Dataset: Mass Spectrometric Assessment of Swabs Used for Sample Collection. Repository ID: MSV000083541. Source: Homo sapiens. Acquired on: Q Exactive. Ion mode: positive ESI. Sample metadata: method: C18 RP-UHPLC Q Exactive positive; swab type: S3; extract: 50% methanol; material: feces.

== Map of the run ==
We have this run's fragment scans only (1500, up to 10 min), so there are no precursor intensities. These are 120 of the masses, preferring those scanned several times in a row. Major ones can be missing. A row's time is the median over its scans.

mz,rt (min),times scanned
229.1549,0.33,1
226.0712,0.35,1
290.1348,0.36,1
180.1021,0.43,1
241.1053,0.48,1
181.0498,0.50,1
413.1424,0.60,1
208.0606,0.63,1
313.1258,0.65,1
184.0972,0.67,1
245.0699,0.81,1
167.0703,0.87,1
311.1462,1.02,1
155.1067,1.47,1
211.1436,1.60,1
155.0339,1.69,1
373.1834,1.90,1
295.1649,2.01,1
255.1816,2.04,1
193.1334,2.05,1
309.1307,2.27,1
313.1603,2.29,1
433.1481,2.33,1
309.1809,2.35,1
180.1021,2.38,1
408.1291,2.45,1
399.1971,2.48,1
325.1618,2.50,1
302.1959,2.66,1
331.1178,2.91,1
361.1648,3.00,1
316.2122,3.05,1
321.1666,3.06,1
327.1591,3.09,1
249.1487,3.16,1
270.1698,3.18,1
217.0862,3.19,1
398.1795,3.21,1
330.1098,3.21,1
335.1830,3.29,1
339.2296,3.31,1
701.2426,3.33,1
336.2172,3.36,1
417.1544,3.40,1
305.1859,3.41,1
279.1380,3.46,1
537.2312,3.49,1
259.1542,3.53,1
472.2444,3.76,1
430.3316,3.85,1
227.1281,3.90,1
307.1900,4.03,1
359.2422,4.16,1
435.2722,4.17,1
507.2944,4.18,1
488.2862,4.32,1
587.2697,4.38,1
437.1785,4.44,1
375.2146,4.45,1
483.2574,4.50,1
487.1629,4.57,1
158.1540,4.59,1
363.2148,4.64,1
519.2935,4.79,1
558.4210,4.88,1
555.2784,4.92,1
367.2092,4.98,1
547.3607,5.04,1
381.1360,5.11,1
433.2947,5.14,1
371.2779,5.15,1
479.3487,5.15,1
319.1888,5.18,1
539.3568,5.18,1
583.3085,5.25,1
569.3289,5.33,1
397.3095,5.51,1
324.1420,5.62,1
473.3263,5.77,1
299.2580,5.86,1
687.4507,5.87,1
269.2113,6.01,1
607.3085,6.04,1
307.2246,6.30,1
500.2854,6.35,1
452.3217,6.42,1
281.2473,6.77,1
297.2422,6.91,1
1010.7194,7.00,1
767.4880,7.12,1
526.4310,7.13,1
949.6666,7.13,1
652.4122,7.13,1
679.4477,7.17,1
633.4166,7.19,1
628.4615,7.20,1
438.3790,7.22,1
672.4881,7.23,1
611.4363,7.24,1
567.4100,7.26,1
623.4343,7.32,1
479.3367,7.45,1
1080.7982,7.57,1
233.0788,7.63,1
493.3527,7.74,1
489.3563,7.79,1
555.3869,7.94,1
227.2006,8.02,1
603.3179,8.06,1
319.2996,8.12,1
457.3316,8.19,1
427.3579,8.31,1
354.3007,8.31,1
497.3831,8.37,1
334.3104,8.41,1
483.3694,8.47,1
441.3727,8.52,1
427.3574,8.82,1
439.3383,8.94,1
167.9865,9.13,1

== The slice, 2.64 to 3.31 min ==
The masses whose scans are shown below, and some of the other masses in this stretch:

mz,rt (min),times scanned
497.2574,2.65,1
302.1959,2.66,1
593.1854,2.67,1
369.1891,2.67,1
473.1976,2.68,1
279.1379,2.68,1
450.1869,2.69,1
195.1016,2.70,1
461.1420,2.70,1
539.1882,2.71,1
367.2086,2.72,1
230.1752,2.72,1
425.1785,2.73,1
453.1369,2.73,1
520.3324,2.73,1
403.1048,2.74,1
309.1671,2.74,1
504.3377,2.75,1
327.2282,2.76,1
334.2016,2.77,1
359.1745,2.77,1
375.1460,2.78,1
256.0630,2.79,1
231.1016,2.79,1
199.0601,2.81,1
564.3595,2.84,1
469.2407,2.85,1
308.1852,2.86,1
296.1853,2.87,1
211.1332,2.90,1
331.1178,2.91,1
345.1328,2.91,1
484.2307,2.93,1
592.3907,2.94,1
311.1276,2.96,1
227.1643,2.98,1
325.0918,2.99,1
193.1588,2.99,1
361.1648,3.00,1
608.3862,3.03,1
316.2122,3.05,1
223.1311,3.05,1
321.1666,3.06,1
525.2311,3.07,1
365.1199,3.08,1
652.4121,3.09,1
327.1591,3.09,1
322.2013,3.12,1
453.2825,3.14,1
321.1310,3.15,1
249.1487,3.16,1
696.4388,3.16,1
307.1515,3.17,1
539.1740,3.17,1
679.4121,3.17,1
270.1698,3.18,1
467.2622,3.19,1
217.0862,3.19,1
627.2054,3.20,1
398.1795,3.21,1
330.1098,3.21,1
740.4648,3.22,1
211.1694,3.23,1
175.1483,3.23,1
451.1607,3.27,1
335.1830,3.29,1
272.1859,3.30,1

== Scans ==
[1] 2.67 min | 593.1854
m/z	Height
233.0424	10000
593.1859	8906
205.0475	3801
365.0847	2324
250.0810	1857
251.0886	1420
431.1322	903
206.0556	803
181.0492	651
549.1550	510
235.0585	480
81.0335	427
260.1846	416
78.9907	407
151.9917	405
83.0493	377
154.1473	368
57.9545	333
Likely formula C26H34O14 ([M+Na]+, ion C26H34NaO14+).
Fragment ions:
  81.0335: C5H5O+
  181.0492: C9H9O4+
  205.0475: C9H10NaO4+
  233.0424: C10H10NaO5+
  235.0585: C10H12NaO5+
  250.0810: C11H15NaO5+•
  251.0886: C11H16NaO5+
  365.0847: C15H18NaO9+
  431.1322: C20H24NaO9+ loss of C6H10O5
  593.1859: C26H34NaO14+ (precursor)

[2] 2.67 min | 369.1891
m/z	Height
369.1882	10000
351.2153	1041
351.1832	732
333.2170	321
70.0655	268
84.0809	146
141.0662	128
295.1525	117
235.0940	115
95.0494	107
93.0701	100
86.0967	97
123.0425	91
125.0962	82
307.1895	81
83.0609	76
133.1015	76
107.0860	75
Small ions: 141.0662 C6H9N2O2+, 133.1015 C10H13+, 125.0962 C8H13O+, 107.0860 C8H11+, 95.0494 C6H7O+, 93.0701 C7H9+, 86.0967 C5H12N+, 84.0809 C5H10N+, 83.0609 C4H7N2+, 70.0655 C4H8N+.

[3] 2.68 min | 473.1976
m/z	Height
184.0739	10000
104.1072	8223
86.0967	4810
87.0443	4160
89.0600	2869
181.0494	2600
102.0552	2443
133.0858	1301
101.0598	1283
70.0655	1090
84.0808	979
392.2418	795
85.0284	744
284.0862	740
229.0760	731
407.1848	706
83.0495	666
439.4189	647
Small ions: 104.1072 C5H14NO+, 102.0552 C4H8NO2+, 101.0598 C5H9O2+, 89.0600 C4H9O2+, 87.0443 C4H7O2+, 86.0967 C5H12N+, 85.0284 C4H5O2+, 84.0808 C5H10N+, 83.0495 C5H7O+, 70.0655 C4H8N+.

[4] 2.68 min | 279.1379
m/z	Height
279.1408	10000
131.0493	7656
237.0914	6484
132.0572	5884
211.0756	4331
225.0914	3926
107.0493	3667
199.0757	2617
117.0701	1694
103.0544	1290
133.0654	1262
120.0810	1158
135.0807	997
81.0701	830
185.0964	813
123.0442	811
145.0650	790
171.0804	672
Losses from the precursor: C3H6 to 237.0914, C5H8 to 211.0756. Tentative formulas, best first: C19H19O2+, score 0.88. Assuming C19H19O2+: peaks explained: 237.0914 C16H13O2+, 225.0914 C15H13O2+, 211.0756 C14H11O2+, 199.0757 C13H11O2+, 185.0964 C13H13O+, 171.0804 C12H11O+, 145.0650 C10H9O+, 135.0807 C9H11O+, 133.0654 C9H9O+, 131.0493 C9H7O+, 123.0442 C7H7O2+, 117.0701 C9H9+, 107.0493 C7H7O+, 103.0544 C8H7+, 81.0701 C6H9+.

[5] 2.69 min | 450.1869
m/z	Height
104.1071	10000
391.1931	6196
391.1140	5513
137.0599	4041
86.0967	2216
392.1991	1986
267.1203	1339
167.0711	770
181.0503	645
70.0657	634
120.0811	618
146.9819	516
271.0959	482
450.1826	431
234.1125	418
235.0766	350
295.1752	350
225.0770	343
Probably LPC 9:1;O2, C17H34NO9P, as [M+Na]+.
Fragment ions:
  70.0657: C4H8N+
  86.0967: C5H12N+
  104.1071: C5H14NO+
  120.0811: C8H10N+
  137.0599: C8H9O2+
  146.9819: C2H5NaO4P+
  167.0711: C9H11O3+
  181.0503: C9H9O4+
  234.1125: C13H16NO3+
  267.1203: C12H20NaO5+ loss of C5H14NO4P
  391.1140: C14H25NaO9P+ loss of C3H9N
  450.1826: C17H34NNaO9P+ (precursor)

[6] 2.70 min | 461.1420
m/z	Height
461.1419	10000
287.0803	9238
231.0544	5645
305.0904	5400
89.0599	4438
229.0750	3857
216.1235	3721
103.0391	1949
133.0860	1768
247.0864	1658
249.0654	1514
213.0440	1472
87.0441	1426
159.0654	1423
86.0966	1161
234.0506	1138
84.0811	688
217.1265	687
Small ions: 159.0654 C7H11O4+, 133.0860 C6H13O3+, 103.0391 C4H7O3+, 89.0599 C4H9O2+, 87.0441 C4H7O2+, 86.0966 C5H12N+, 84.0811 C5H10N+.

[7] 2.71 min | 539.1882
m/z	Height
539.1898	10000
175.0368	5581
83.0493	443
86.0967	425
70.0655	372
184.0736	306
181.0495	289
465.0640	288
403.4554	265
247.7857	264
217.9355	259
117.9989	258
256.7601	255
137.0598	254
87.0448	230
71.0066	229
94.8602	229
Small ions: 86.0967 C5H12N+, 83.0493 C5H7O+, 70.0655 C4H8N+.

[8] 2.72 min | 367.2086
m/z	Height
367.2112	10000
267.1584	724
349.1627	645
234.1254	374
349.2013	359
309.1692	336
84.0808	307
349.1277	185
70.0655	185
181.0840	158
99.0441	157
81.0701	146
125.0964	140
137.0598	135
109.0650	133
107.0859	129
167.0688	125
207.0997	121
Small ions: 125.0964 C8H13O+, 109.0650 C7H9O+, 107.0859 C8H11+, 99.0441 C5H7O2+, 84.0808 C5H10N+, 81.0701 C6H9+, 70.0655 C4H8N+.

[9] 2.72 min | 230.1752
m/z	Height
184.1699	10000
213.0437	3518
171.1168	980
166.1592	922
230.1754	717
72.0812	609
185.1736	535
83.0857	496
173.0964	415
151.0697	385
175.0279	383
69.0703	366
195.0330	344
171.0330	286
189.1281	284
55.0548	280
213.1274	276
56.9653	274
Likely formula C12H23NO3 ([M+H]+, ion C12H24NO3+). Class: Carboxylic acids and derivatives.
Fragment ions:
  72.0812: C4H10N+ loss of C8H14O3
  83.0857: C6H11+ loss of C6H13NO3
  166.1592: C11H20N+ loss of CH2O2 + H2O
  184.1699: C11H22NO+ loss of CH2O2
  230.1754: C12H24NO3+ (precursor)

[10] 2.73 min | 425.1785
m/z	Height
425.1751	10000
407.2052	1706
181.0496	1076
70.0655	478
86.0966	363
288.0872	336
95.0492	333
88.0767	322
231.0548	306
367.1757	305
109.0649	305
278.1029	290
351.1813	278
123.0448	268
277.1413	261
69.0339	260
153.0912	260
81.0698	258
Small ions: 123.0448 C7H7O2+, 109.0649 C7H9O+, 95.0492 C6H7O+, 86.0966 C5H12N+, 81.0698 C6H9+, 70.0655 C4H8N+, 69.0339 C4H5O+.

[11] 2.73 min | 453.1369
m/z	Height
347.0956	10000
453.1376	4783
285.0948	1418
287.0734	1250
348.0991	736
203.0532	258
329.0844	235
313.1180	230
Likely formula C19H26O11 ([M+Na]+, ion C19H26NaO11+).
Fragment ions:
  285.0948: C11H18NaO7+ loss of C8H8O4
  287.0734: C10H16NaO8+ loss of C9H10O3
  347.0956: C12H20NaO10+ loss of C7H6O
  453.1376: C19H26NaO11+ (precursor)

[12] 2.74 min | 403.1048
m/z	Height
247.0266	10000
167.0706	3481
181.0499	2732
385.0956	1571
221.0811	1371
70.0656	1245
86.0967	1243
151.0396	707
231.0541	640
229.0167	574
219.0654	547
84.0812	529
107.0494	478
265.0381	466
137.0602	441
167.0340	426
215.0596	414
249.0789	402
Losses from the precursor: H2O to 385.0956. Small ions: 86.0967 C5H12N+, 84.0812 C5H10N+, 70.0656 C4H8N+. Tentative formulas, best first: C20H20ClN2O5+, score 0.27; C11H24N4O8PS+, score 0.14.

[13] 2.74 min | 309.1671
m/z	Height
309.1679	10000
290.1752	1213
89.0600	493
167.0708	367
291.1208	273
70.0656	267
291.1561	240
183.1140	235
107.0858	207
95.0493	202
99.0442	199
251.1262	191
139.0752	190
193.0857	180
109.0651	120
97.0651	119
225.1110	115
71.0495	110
Losses from the precursor: H2O to 291.1561. Small ions: 109.0651 C7H9O+, 107.0858 C8H11+, 99.0442 C5H7O2+, 97.0651 C6H9O+, 95.0493 C6H7O+, 89.0600 C4H9O2+, 71.0495 C4H7O+, 70.0656 C4H8N+.

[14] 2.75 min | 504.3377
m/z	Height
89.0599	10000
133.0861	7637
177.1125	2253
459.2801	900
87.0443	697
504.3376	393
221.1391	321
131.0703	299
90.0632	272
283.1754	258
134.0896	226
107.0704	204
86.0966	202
[M+NH4]+ of C22H46O11; best candidate, uncertain: CCOCCOCCOCCOCCOCCOCCOCCOCCOCCOCCO. Class: Organooxygen compounds.
Chance of each structure for C22H46O11 [M+NH4]+:
  CCOCCOCCOCCOCCOCCOCCOCCOCCOCCOCCO 0.64
  OCCOCCOCCOCCOCCCCOCCOCCOCCOCCOCCO 0.03
  none of these 0.33
Fragment ions:
  87.0443: C4H7O2+
  89.0599: C4H9O2+
  133.0861: C6H13O3+
  177.1125: C8H17O4+
  459.2801: C20H43O11+ loss of C2H7N
  504.3376: C22H50NO11+ (precursor)

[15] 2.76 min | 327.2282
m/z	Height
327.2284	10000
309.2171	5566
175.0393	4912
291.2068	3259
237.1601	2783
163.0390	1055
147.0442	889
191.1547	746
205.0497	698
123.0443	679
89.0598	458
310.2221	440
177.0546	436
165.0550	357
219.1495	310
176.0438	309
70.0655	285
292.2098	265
Losses from the precursor: H2O to 309.2171, 2 H2O to 291.2068. Small ions: 123.0443 C7H7O2+, 89.0598 C4H9O2+, 70.0655 C4H8N+.

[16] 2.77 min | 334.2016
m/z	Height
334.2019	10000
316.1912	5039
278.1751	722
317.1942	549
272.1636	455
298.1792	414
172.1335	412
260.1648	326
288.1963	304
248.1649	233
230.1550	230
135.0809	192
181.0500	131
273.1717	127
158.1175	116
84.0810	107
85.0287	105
[M+H]+ of C19H27NO4; best candidate, uncertain: Drotebanol, COc1ccc2c(c1OC)C13CCN(C)C(C2)C1(O)CCC(O)C3.
Chance of each structure for C19H27NO4 [M+H]+:
  Drotebanol, COc1ccc2c(c1OC)C13CCN(C)C(C2)C1(O)CCC(O)C3 0.58
  Methiosetin, CC(O)C1C(=O)C(=C(O)C2C(C)C=CC3CCCCC32)C(=O)N1C 0.08
  none of these 0.34
Fragment ions:
  172.1335: C9H18NO2+ loss of C10H10O2
  230.1550: C15H20NO+ loss of C4H8O3
  248.1649: C15H22NO2+ loss of C4H6O2
  260.1648: C16H22NO2+ loss of C3H6O2
  278.1751: C16H24NO3+ loss of C3H4O
  288.1963: C18H26NO2+ loss of CH2O2
  316.1912: C19H26NO3+ loss of H2O
  334.2019: C19H28NO4+ (precursor)

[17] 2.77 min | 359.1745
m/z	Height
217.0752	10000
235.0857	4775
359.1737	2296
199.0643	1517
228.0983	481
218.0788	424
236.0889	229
Likely metal adduct ion.

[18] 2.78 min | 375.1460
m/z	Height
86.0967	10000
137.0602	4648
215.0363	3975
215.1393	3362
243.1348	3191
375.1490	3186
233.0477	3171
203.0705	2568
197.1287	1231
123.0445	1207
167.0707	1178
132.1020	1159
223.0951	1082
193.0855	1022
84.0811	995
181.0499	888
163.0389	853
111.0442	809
Small ions: 137.0602 C8H9O2+, 132.1020 C6H14NO2+, 123.0445 C7H7O2+, 111.0442 C6H7O2+, 86.0967 C5H12N+, 84.0811 C5H10N+. Tentative formulas, best first: C19H24N2O4P+, score 0.09.

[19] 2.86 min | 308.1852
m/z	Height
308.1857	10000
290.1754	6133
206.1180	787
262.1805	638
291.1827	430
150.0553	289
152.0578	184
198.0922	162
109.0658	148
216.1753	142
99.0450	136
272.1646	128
Likely formula C17H25NO4 ([M+H]+, ion C17H26NO4+).
Fragment ions:
  150.0553: C8H8NO2+ loss of C9H18O2
  206.1180: C12H16NO2+ loss of C5H10O2
  262.1805: C16H24NO2+ loss of CH2O2
  290.1754: C17H24NO3+ loss of H2O
  308.1857: C17H26NO4+ (precursor)

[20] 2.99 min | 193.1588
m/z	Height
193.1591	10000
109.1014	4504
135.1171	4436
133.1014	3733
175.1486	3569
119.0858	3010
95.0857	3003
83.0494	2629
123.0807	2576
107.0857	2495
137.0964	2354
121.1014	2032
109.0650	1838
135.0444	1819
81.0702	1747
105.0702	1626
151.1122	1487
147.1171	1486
Likely formula C13H20O ([M+H]+, ion C13H21O+).
Fragment ions:
  81.0702: C6H9+ loss of C7H12O
  83.0494: C5H7O+ loss of C8H14
  95.0857: C7H11+ loss of C6H10O
  105.0702: C8H9+ loss of C5H12O
  107.0857: C8H11+ loss of C5H10O
  109.0650: C7H9O+ loss of C6H12
  109.1014: C8H13+ loss of C5H8O
  119.0858: C9H11+ loss of C4H10O
  121.1014: C9H13+ loss of C4H8O
  123.0807: C8H11O+ loss of C5H10
  133.1014: C10H13+ loss of C3H8O
  135.1171: C10H15+ loss of C3H6O
  137.0964: C9H13O+ loss of C4H8
  147.1171: C11H15+ loss of C2H6O
  151.1122: C10H15O+ loss of C3H6
  175.1486: C13H19+ loss of H2O
  193.1591: C13H21O+ (precursor)

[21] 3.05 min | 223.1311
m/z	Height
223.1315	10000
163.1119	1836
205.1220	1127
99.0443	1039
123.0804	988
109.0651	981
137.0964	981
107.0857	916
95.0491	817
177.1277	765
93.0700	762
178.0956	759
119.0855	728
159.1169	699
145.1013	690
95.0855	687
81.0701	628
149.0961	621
Losses from the precursor: H2O to 205.1220. Small ions: 163.1119 C11H15O+, 159.1169 C12H15+, 149.0961 C10H13O+, 145.1013 C11H13+, 123.0804 C8H11O+, 119.0855 C9H11+, 107.0857 C8H11+, 99.0443 C5H7O2+, 95.0855 C7H11+, 95.0491 C6H7O+, 93.0700 C7H9+, 81.0701 C6H9+.

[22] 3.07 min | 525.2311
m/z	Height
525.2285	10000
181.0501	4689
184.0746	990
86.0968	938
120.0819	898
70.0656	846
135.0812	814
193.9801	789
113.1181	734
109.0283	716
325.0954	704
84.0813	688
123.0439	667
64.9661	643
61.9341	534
Small ions: 135.0812 C9H11O+, 109.0283 C6H5O2+, 86.0968 C5H12N+, 84.0813 C5H10N+, 70.0656 C4H8N+.

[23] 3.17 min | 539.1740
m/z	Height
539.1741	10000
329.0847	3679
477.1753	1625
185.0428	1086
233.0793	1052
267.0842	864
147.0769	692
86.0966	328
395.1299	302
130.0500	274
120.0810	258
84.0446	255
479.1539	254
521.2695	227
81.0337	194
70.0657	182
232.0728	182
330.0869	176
Likely formula C23H32O13 ([M+Na]+, ion C23H32NaO13+). Class: Saccharolipids.
Chance of each structure for C23H32O13 [M+Na]+:
  COc1cc(C=CCO)cc(OC)c1OC1OC(COC(=O)CC(C)(O)CC(=O)O)C(O)C(O)C1O 0.44
  COC(=O)CCc1ccc(OC)cc1OC1OC(COC(=O)CC(C)(O)CC(=O)O)C(O)C(O)C1O 0.05
  none of these 0.51
Fragment ions:
  81.0337: C5H5O+
  185.0428: C6H10NaO5+
  233.0793: C11H14NaO4+
  267.0842: C11H16NaO6+
  329.0847: C12H18NaO9+
  477.1753: C22H30NaO10+ loss of CH2O3
  479.1539: C21H28NaO11+ loss of C2H4O2
  539.1741: C23H32NaO13+ (precursor)

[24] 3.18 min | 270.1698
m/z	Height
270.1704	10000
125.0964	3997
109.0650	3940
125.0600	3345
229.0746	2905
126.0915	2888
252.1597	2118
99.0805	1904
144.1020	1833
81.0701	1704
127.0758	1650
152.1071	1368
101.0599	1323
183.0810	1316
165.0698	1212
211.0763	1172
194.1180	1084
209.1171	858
Composition C14H24NO4+; not identified further.
Fragment ions:
  81.0701: C6H9+ loss of C8H15NO4
  99.0805: C6H11O+ loss of C8H13NO3
  101.0599: C5H9O2+ loss of C9H15NO2
  109.0650: C7H9O+ loss of C7H15NO3
  125.0600: C7H9O2+ loss of C7H15NO2
  125.0964: C8H13O+ loss of C6H11NO3
  126.0915: C7H12NO+ loss of C7H12O3
  127.0758: C7H11O2+ loss of C7H13NO2
  144.1020: C7H14NO2+ loss of C7H10O2
  152.1071: C9H14NO+ loss of C5H10O3
  194.1180: C11H16NO2+ loss of C3H8O2
  209.1171: C12H17O3+ loss of C2H7NO
  252.1597: C14H22NO3+ loss of H2O
  270.1704: C14H24NO4+ (precursor)

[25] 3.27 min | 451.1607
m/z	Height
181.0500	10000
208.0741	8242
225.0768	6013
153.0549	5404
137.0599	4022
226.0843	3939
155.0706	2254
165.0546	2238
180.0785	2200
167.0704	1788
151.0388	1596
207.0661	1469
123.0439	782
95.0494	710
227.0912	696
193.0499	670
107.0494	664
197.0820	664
Composition C22H27O10+; not identified further. Class: Organooxygen compounds.
Fragment ions:
  95.0494: C6H7O+
  107.0494: C7H7O+
  123.0439: C7H7O2+
  137.0599: C8H9O2+
  151.0388: C8H7O3+
  153.0549: C8H9O3+
  155.0706: C8H11O3+
  165.0546: C9H9O3+
  167.0704: C9H11O3+
  180.0785: C10H12O3+•
  181.0500: C9H9O4+
  193.0499: C10H9O4+
  197.0820: C10H13O4+
  207.0661: C11H11O4+
  208.0741: C11H12O4+•
  225.0768: C11H13O5+
  226.0843: C11H14O5+•
  227.0912: C11H15O5+

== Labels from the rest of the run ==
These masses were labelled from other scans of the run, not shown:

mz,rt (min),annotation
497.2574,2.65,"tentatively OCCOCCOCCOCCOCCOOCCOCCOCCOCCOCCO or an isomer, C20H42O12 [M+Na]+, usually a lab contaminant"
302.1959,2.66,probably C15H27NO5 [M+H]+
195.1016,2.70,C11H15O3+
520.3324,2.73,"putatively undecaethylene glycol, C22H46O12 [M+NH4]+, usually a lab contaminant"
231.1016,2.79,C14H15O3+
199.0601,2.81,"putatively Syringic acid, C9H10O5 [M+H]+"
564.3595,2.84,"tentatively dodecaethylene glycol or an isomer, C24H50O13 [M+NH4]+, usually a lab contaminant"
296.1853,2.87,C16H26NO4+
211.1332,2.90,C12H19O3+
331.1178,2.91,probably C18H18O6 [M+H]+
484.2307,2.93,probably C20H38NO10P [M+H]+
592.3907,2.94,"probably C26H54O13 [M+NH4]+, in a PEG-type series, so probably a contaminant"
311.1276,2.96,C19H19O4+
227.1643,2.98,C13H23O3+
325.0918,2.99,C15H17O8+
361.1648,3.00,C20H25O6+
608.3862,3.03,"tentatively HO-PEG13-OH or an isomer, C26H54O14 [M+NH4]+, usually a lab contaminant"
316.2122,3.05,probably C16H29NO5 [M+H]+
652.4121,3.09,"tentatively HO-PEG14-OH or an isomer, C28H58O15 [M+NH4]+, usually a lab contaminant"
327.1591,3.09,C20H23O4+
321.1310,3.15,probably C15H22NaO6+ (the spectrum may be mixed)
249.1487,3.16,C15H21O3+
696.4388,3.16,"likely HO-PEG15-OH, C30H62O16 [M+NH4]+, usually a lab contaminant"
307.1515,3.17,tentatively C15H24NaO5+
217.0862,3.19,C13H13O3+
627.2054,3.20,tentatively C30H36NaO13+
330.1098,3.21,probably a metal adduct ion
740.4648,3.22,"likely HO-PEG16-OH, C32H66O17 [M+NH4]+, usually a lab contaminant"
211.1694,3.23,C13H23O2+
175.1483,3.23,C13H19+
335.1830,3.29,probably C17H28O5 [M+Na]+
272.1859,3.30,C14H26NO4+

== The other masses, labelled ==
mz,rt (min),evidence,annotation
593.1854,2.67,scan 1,probably C26H34O14 [M+Na]+
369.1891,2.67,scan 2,not assigned
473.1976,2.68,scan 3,not assigned
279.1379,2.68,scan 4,not assigned
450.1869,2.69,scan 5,"likely LPC 9:1;O2, C17H34NO9P [M+Na]+"
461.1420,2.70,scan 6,not assigned
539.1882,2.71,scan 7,not assigned
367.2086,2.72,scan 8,not assigned
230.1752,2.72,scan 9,probably C12H23NO3 [M+H]+
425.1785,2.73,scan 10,not assigned
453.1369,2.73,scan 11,probably C19H26O11 [M+Na]+
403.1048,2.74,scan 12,not assigned
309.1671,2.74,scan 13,not assigned
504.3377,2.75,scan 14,"tentatively CCOCCOCCOCCOCCOCCOCCOCCOCCOCCOCCO, C22H46O11 [M+NH4]+, usually a lab contaminant"
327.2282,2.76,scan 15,not assigned
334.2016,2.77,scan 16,"tentatively Drotebanol, C19H27NO4 [M+H]+"
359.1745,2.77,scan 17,probably a metal adduct ion
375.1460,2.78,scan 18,not assigned
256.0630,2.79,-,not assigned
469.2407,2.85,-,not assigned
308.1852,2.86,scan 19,probably C17H25NO4 [M+H]+
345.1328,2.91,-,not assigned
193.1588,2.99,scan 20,probably C13H20O [M+H]+
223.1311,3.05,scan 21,not assigned
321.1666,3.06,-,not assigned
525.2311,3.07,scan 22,not assigned
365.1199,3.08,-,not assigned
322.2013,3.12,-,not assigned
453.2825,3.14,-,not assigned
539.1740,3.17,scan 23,probably C23H32O13 [M+Na]+
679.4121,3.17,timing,"probably [M+H]+ of the molecule that gives 696.4388 (likely HO-PEG15-OH), usually a lab contaminant"
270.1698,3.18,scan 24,C14H24NO4+
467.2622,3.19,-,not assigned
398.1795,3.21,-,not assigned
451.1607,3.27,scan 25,C22H27O10+

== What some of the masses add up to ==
- At 3.16 min, 2 masses probably come from one molecule, likely HO-PEG15-OH (C30H62O16), usually a lab contaminant: 696.4388 [M+NH4]+ and 679.4121 [M+H]+.